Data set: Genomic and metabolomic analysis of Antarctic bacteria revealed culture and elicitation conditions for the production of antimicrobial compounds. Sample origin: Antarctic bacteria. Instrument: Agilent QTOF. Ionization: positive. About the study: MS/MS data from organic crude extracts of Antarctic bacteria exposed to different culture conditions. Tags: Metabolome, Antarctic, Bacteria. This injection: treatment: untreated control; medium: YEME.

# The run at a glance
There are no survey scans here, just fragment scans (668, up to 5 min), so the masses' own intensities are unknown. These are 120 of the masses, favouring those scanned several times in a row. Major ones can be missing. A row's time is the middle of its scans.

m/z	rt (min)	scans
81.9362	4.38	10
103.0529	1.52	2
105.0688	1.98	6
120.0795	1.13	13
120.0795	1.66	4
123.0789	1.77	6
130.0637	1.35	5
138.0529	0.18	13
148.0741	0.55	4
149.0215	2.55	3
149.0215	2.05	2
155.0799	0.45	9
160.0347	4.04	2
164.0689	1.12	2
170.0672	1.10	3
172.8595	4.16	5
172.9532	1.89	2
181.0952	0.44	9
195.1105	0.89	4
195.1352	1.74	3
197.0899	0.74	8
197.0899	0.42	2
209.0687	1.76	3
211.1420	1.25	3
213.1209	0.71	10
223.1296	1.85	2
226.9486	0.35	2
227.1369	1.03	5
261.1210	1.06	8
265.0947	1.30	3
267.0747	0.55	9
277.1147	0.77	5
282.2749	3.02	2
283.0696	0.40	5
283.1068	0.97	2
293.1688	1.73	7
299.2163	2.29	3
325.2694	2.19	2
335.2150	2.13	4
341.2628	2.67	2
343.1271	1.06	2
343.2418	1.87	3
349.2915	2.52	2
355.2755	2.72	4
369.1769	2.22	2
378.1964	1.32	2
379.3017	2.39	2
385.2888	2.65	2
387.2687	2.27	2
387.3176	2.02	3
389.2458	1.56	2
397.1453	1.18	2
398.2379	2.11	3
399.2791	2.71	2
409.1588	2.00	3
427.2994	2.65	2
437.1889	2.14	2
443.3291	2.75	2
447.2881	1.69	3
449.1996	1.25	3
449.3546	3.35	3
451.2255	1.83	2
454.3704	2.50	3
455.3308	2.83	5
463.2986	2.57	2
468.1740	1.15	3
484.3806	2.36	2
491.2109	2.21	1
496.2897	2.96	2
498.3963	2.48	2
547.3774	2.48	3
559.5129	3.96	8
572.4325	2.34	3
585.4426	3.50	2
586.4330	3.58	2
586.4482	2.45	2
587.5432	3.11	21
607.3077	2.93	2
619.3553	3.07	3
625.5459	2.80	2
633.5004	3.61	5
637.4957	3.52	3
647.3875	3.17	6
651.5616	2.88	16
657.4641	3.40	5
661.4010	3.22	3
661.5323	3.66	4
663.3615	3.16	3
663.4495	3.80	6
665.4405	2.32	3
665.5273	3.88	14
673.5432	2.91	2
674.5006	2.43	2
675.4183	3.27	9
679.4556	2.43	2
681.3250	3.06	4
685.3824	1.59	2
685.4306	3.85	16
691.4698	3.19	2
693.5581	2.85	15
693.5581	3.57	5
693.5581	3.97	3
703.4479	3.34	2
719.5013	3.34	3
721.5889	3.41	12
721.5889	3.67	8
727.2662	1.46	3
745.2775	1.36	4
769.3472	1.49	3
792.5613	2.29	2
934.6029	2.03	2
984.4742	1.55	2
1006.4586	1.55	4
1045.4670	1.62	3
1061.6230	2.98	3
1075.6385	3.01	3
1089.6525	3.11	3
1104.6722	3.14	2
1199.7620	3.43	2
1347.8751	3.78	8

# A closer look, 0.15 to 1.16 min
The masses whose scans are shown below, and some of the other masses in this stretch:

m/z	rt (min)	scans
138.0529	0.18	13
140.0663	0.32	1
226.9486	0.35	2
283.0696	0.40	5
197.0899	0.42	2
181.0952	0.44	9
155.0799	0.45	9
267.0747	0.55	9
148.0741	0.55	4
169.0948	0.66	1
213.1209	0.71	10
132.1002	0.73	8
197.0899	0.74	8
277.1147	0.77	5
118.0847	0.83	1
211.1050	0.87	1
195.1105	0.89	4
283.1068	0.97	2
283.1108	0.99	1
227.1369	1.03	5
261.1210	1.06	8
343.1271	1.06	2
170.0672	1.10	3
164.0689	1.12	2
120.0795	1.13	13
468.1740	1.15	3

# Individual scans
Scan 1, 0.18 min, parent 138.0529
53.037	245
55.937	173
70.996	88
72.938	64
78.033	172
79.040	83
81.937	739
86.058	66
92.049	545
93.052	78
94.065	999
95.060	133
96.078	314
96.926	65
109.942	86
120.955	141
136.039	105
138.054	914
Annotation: The ion is C7H8NO2+. (p = 1.00). Class: Pyridines and derivatives.
Assigned peaks:
  53.037 C4H5+ (C3H3NO2 lost)
  78.033 C5H4N+ (C2H4O2 lost)
  92.049 C6H6N+ (CH2O2 lost)
  94.065 C6H8N+ (CO2 lost)
  138.054 precursor

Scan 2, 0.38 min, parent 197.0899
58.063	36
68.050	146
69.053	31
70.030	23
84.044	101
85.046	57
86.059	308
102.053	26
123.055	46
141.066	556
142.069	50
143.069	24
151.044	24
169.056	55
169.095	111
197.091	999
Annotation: The ion is C9H13N2O3+. (p = 0.99).
Assigned peaks:
  68.050 C4H6N+ (C5H7NO3 lost)
  84.044 C4H6NO+ (C5H7NO2 lost)
  86.059 C4H8NO+ (C5H5NO2 lost)
  102.053 C4H8NO2+ (C5H5NO lost)
  123.055 C6H7N2O+ (C3H6O2 lost)
  141.066 C6H9N2O2+ (C3H4O lost)
  197.091 precursor
Structure candidates, most likely first:
  CC=C1NC(=O)C2CC(O)CN2C1=O as [M+H]+ (in silico), p=11%
  O=C1NC(CCO)C(=O)N2CC(O)CC12 as [M+H-H2O]+, p=5%
  not listed, p=84%

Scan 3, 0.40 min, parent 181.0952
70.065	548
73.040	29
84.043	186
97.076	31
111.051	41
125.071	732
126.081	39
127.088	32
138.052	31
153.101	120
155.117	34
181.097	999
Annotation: The ion is C9H13N2O2+. (p = 1.00).
Assigned peaks:
  70.065 C4H8N+ (C5H5NO2 lost)
  73.040 C2H5N2O+ (C7H8O lost)
  84.043 C4H6NO+ (C5H7NO lost)
  97.076 C5H9N2+ (C4H4O2 lost)
  125.071 C6H9N2O+ (C3H4O lost)
  153.101 C8H13N2O+ (CO lost)
  181.097 precursor

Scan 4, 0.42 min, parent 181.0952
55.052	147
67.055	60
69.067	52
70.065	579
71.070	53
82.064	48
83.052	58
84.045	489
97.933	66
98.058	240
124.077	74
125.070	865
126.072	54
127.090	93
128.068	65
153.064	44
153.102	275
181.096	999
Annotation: The ion is C9H13N2O2+. (p = 1.00).
Assigned peaks:
  55.052 C4H7+ (C5H6N2O2 lost)
  67.055 C5H7+ (C4H6N2O2 lost)
  70.065 C4H8N+ (C5H5NO2 lost)
  82.064 C5H8N+ (C4H5NO2 lost)
  84.045 C4H6NO+ (C5H7NO lost)
  124.077 C7H10NO+ (C2H3NO lost)
  125.070 C6H9N2O+ (C3H4O lost)
  153.064 C7H9N2O2+ (C2H4 lost)
  153.102 C8H13N2O+ (CO lost)
  181.096 precursor

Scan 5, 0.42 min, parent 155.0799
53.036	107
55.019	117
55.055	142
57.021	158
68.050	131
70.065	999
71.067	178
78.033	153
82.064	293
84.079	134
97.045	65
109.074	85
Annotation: Ion C7H11N2O2+, likely [M+H]+ of C7H10N2O2; structure open. (p = 0.96). Class: Carboxylic acids and derivatives.
Assigned peaks:
  55.019 C3H3O+ (C4H8N2O lost)
  55.055 C4H7+ (C3H4N2O2 lost)
  68.050 C4H6N+ (C3H5NO2 lost)
  70.065 C4H8N+ (C3H3NO2 lost)
  78.033 C5H4N+ (C2H7NO2 lost)
  82.064 C5H8N+ (C2H3NO2 lost)
Structure candidates for C7H10N2O2 [M+H]+, most likely first:
  Cyclo-prolylglycine, O=C1NCC(=O)N2CCCC12, p=46%
  6,7,8,8a-tetrahydro-4H-pyrrolo[1,2-a]pyrazine-1,3-dione, O=C1CN2CCCC2C(=O)N1, p=22%
  not listed, p=32%

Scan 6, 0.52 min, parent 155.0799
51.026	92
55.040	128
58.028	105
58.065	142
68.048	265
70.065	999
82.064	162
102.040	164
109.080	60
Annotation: Ion C7H11N2O2+, likely [M+H]+ of C7H10N2O2; structure open. (p = 0.95). Class: Carboxylic acids and derivatives.
Assigned peaks:
  58.028 C2H4NO+ (C5H7NO lost)
  58.065 C3H8N+ (C4H3NO2 lost)
  68.048 C4H6N+ (C3H5NO2 lost)
  70.065 C4H8N+ (C3H3NO2 lost)
  82.064 C5H8N+ (C2H3NO2 lost)
Structure candidates for C7H10N2O2 [M+H]+, most likely first:
  Cyclo-prolylglycine, O=C1NCC(=O)N2CCCC12, p=37%
  3-prop-2-enylpiperazine-2,5-dione, C=CCC1NC(=O)CNC1=O, p=15%
  3-propan-2-ylidenepiperazine-2,5-dione, CC(C)=C1NC(=O)CNC1=O, p=6%
  6,7,8,8a-tetrahydro-4H-pyrrolo[1,2-a]pyrazine-1,3-dione, O=C1CN2CCCC2C(=O)N1, p=3%
  not listed, p=39%

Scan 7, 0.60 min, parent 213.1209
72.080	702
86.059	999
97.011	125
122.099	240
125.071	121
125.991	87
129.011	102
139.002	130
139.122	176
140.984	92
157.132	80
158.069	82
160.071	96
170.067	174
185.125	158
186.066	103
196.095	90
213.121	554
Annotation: Ion C10H17N2O3+, likely [M+H]+ of C10H16N2O3; structure open. (p = 0.92). Class: Carboxylic acids and derivatives.
Assigned peaks:
  72.080 C4H10N+ (C6H7NO3 lost)
  86.059 C4H8NO+ (C6H9NO2 lost)
  125.071 C6H9N2O+ (C4H8O2 lost)
  139.122 C8H15N2+ (C2H2O3 lost)
  157.132 C8H17N2O+ (C2O2 lost)
  196.095 C10H14NO3+ (NH3 lost)
  213.121 precursor
Structure candidates for C10H16N2O3 [M+H]+, most likely first:
  CC(C)C1NC(=O)C2CC(O)CN2C1=O, p=48%
  CC(C)C1NC(=O)C2C(O)CCN2C1=O, p=6%
  not listed, p=46%

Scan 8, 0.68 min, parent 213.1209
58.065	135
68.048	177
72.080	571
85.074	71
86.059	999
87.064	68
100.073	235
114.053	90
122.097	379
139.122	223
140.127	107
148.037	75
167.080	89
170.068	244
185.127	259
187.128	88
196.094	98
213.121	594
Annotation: Ion C10H17N2O3+, likely [M+H]+ of C10H16N2O3; structure open. (p = 0.96). Class: Carboxylic acids and derivatives.
Assigned peaks:
  58.065 C3H8N+ (C7H9NO3 lost)
  68.048 C4H6N+ (C6H11NO3 lost)
  72.080 C4H10N+ (C6H7NO3 lost)
  86.059 C4H8NO+ (C6H9NO2 lost)
  122.097 C8H12N+ (C2H5NO3 lost)
  139.122 C8H15N2+ (C2H2O3 lost)
  167.080 C8H11N2O2+ (C2H6O lost)
  185.127 C9H17N2O2+ (CO lost)
  213.121 precursor
Structure candidates for C10H16N2O3 [M+H]+, most likely first:
  CC(C)C1NC(=O)C2CC(O)CN2C1=O, p=48%
  CC(C)C1NC(=O)C2C(O)CCN2C1=O, p=6%
  not listed, p=46%

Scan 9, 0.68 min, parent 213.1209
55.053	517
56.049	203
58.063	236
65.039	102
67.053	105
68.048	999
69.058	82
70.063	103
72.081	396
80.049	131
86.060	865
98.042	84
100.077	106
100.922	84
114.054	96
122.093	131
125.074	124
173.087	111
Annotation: Ion C10H17N2O3+, likely [M+H]+ of C10H16N2O3; structure open. (p = 0.94). Class: Carboxylic acids and derivatives.
Assigned peaks:
  55.053 C4H7+ (C6H10N2O3 lost)
  56.049 C3H6N+ (C7H11NO3 lost)
  65.039 C5H5+ (C5H12N2O3 lost)
  67.053 C5H7+ (C5H10N2O3 lost)
  68.048 C4H6N+ (C6H11NO3 lost)
  72.081 C4H10N+ (C6H7NO3 lost)
  80.049 C5H6N+ (C5H11NO3 lost)
  86.060 C4H8NO+ (C6H9NO2 lost)
  114.054 C5H8NO2+ (C5H9NO lost)
Structure candidates for C10H16N2O3 [M+H]+, most likely first:
  CC(C)C1NC(=O)C2CC(O)CN2C1=O, p=49%
  CC(C)C1NC(=O)C2C(O)CCN2C1=O, p=10%
  not listed, p=41%

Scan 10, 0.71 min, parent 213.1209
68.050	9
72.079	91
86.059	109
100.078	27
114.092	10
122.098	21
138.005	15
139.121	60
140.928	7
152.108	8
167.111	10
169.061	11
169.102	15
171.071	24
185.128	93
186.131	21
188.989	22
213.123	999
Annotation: Ion C10H17N2O3+, likely [M+H]+ of C10H16N2O3; structure open. (p = 0.95). Class: Carboxylic acids and derivatives.
Assigned peaks:
  68.050 C4H6N+ (C6H11NO3 lost)
  72.079 C4H10N+ (C6H7NO3 lost)
  86.059 C4H8NO+ (C6H9NO2 lost)
  114.092 C6H12NO+ (C4H5NO2 lost)
  139.121 C8H15N2+ (C2H2O3 lost)
  169.061 C7H9N2O3+ (C3H8 lost)
  185.128 C9H17N2O2+ (CO lost)
  213.123 precursor
Structure candidates for C10H16N2O3 [M+H]+, most likely first:
  CC(C)C1NC(=O)C2CC(O)CN2C1=O, p=48%
  CC(C)C1NC(=O)C2C(O)CCN2C1=O, p=6%
  not listed, p=46%

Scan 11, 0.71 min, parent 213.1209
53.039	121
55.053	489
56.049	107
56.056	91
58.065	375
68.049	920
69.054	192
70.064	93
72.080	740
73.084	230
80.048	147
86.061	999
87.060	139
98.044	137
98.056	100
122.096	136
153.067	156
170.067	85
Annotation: Ion C10H17N2O3+, likely [M+H]+ of C10H16N2O3; structure open. (p = 0.95). Class: Carboxylic acids and derivatives.
Assigned peaks:
  53.039 C4H5+ (C6H12N2O3 lost)
  55.053 C4H7+ (C6H10N2O3 lost)
  56.049 C3H6N+ (C7H11NO3 lost)
  58.065 C3H8N+ (C7H9NO3 lost)
  68.049 C4H6N+ (C6H11NO3 lost)
  70.064 C4H8N+ (C6H9NO3 lost)
  72.080 C4H10N+ (C6H7NO3 lost)
  80.048 C5H6N+ (C5H11NO3 lost)
  86.061 C4H8NO+ (C6H9NO2 lost)
  122.096 C8H12N+ (C2H5NO3 lost)
  153.067 C7H9N2O2+ (C3H8O lost)
Structure candidates for C10H16N2O3 [M+H]+, most likely first:
  CC(C)C1NC(=O)C2CC(O)CN2C1=O, p=49%
  CC(C)C1NC(=O)C2C(O)CCN2C1=O, p=10%
  not listed, p=41%

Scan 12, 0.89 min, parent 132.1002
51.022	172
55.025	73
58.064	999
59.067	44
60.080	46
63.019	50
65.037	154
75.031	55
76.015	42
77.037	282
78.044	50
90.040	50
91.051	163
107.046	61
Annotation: The ion is C6H14NO2+. This scan alone may not settle the call. (p = 0.97).
Assigned peaks:
  51.022 C4H3+
  58.064 C3H8N+ (C3H6O2 lost)
  60.080 C3H10N+ (C3H4O2 lost)
  65.037 C5H5+

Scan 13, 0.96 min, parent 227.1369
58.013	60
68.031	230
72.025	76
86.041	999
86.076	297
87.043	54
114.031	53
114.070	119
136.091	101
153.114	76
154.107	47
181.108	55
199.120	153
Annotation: The ion is C11H19N2O3+. This scan alone may not settle the call. Much of the strong signal is not assigned to this ion.

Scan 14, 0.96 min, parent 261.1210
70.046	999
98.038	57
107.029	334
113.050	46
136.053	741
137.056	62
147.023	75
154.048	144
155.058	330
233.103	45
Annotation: The ion is C14H17N2O3+. This scan alone may not settle the call. Much of the strong signal is not assigned to this ion.

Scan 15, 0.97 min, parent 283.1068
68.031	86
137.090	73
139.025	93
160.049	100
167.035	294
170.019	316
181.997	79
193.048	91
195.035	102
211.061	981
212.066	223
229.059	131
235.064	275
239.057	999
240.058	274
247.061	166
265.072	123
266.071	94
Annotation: Ion C16H15N2O3+, likely [M+H]+ of C16H14N2O3; structure open. (p = 0.74). Class: Harmala alkaloids. This scan alone may not settle the call.
Assigned peaks:
  229.059 C12H9N2O3+ (C4H6 lost)

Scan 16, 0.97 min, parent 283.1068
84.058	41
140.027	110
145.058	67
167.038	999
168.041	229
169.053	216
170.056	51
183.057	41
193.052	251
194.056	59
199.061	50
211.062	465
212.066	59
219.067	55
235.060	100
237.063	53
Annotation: Ion C16H15N2O3+, likely [M+H]+ of C16H14N2O3; structure open. (p = 0.74). Class: Harmala alkaloids. This scan alone may not settle the call.
Assigned peaks:
  237.063 C14H9N2O2+ (C2H6O lost)

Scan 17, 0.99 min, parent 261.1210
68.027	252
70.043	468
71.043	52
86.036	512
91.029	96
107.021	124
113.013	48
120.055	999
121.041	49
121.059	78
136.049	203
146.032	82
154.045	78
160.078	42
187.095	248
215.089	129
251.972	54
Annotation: The ion is C14H17N2O3+. This scan alone may not settle the call. Much of the strong signal is not assigned to this ion.

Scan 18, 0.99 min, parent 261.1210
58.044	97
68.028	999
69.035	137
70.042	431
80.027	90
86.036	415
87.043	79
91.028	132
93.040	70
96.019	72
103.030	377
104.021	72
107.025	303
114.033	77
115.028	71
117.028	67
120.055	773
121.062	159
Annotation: Best ion formula, uncertain: C14H17N2O3+. This scan alone may not settle the call. Much of the strong signal is not assigned to this ion.

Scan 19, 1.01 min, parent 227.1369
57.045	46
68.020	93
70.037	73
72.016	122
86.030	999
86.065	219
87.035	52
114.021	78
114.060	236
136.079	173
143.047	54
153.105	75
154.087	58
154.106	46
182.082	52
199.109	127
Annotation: Best ion formula, uncertain: C11H19N2O3+. This scan alone may not settle the call. Much of the strong signal is not assigned to this ion.

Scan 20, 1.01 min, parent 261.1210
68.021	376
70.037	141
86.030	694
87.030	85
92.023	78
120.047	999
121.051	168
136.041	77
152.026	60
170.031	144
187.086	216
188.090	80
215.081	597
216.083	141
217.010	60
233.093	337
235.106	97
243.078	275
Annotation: The ion is C14H17N2O3+.

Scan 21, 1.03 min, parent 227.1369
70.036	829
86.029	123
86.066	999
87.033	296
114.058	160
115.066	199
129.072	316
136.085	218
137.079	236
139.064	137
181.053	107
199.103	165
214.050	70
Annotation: Best ion formula, uncertain: C11H19N2O3+. This scan alone may not settle the call.

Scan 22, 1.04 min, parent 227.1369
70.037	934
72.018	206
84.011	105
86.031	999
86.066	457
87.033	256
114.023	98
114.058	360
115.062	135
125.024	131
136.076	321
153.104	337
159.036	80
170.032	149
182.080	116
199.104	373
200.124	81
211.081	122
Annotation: Best ion formula, uncertain: C11H19N2O3+. This scan alone may not settle the call. Much of the strong signal is not assigned to this ion.

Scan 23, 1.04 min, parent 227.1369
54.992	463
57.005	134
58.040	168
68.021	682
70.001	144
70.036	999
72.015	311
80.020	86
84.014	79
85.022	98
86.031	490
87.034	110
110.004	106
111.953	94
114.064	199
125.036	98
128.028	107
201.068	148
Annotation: Best ion formula, uncertain: C11H19N2O3+. This scan alone may not settle the call. Much of the strong signal is not assigned to this ion.

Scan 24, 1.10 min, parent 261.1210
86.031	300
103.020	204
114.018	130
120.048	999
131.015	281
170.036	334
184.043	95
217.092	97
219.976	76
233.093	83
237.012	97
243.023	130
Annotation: The ion is C14H17N2O3+. This scan alone may not settle the call.

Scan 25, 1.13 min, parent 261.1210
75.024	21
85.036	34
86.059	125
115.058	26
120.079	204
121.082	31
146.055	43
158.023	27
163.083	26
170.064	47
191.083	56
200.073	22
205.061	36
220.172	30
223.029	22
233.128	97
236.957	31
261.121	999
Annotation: Ion C14H17N2O3+, likely [M+H]+ of C14H16N2O3; structure open. (p = 0.83).
Assigned peaks:
  86.059 C4H8NO+ (C10H9NO2 lost)
  205.061 C10H9N2O3+ (C4H8 lost)
  233.128 C13H17N2O2+ (CO lost)
  261.121 precursor

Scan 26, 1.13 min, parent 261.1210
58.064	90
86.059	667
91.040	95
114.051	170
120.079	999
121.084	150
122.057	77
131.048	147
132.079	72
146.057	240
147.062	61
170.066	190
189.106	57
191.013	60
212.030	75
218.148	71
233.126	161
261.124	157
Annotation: Ion C14H17N2O3+, likely [M+H]+ of C14H16N2O3; structure open. (p = 0.94). Class: Carboxylic acids and derivatives.
Assigned peaks:
  58.064 C3H8N+
  86.059 C4H8NO+ (C10H9NO2 lost)
  91.040 C3H7O3+ (C11H10N2 lost)
  120.079 C8H10N+ (C6H7NO3 lost)
  131.048 C9H7O+ (C5H10N2O2 lost)
  132.079 C9H10N+ (C5H7NO3 lost)
  233.126 C13H17N2O2+ (CO lost)
  261.124 precursor
Structure candidates for C14H16N2O3 [M+H]+, most likely first:
  cyclo(Phe-4-Hyp), O=C1C(Cc2ccccc2)N=C(O)C2CC(O)CN12, p=46%
  cyclo(-L-Phe-D-6-Hyp), O=C1C(Cc2ccccc2)N=C(O)C2(O)CCCN12, p=25%
  3S-hydroxylcyclo(S-Pro-S-Phe), O=C1NC(Cc2ccccc2)C(=O)N2C(O)CCC12, p=6%
  not listed, p=23%

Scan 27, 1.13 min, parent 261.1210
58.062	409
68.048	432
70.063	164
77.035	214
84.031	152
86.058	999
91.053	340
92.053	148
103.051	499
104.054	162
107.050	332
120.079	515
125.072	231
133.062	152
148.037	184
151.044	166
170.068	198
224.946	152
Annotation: Ion C14H17N2O3+, likely [M+H]+ of C14H16N2O3; structure open. (p = 0.76).
Assigned peaks:
  68.048 C4H6N+ (C10H11NO3 lost)
  86.058 C4H8NO+ (C10H9NO2 lost)
  91.053 C7H7+ (C7H10N2O3 lost)
  103.051 C3H7N2O2+ (C11H10O lost)
  107.050 C7H7O+ (C7H10N2O2 lost)
  120.079 C8H10N+ (C6H7NO3 lost)
Structure candidates for C14H16N2O3 [M+H]+, most likely first:
  O=C1NC(Cc2ccccc2)C(=O)N2CCC(O)C12, p=8%
  3S-hydroxylcyclo(S-Pro-S-Phe), O=C1NC(Cc2ccccc2)C(=O)N2C(O)CCC12, p=6%
  not listed, p=86%

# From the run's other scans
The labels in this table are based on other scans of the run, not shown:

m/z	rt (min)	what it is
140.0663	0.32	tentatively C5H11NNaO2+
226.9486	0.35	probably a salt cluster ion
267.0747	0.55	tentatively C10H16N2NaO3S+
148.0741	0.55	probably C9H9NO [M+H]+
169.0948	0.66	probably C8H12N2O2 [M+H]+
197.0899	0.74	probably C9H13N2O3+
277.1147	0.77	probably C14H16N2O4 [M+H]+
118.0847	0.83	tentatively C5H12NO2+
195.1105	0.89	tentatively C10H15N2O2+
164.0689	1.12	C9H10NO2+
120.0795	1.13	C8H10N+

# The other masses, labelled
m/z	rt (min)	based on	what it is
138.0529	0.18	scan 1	C7H8NO2+
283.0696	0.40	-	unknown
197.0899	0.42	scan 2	C9H13N2O3+
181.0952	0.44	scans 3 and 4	C9H13N2O2+
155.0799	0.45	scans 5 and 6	probably C7H10N2O2 [M+H]+
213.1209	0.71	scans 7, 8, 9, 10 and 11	probably C10H16N2O3 [M+H]+
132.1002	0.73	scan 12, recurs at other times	probably C6H14NO2+ (perhaps background, or a peak's tail)
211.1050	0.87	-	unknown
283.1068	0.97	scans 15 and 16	probably C16H14N2O3 [M+H]+
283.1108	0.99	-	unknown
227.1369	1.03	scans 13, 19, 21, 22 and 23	probably C11H19N2O3+ (the spectrum may be mixed)
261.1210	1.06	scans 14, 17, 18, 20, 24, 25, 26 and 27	probably C14H16N2O3 [M+H]+
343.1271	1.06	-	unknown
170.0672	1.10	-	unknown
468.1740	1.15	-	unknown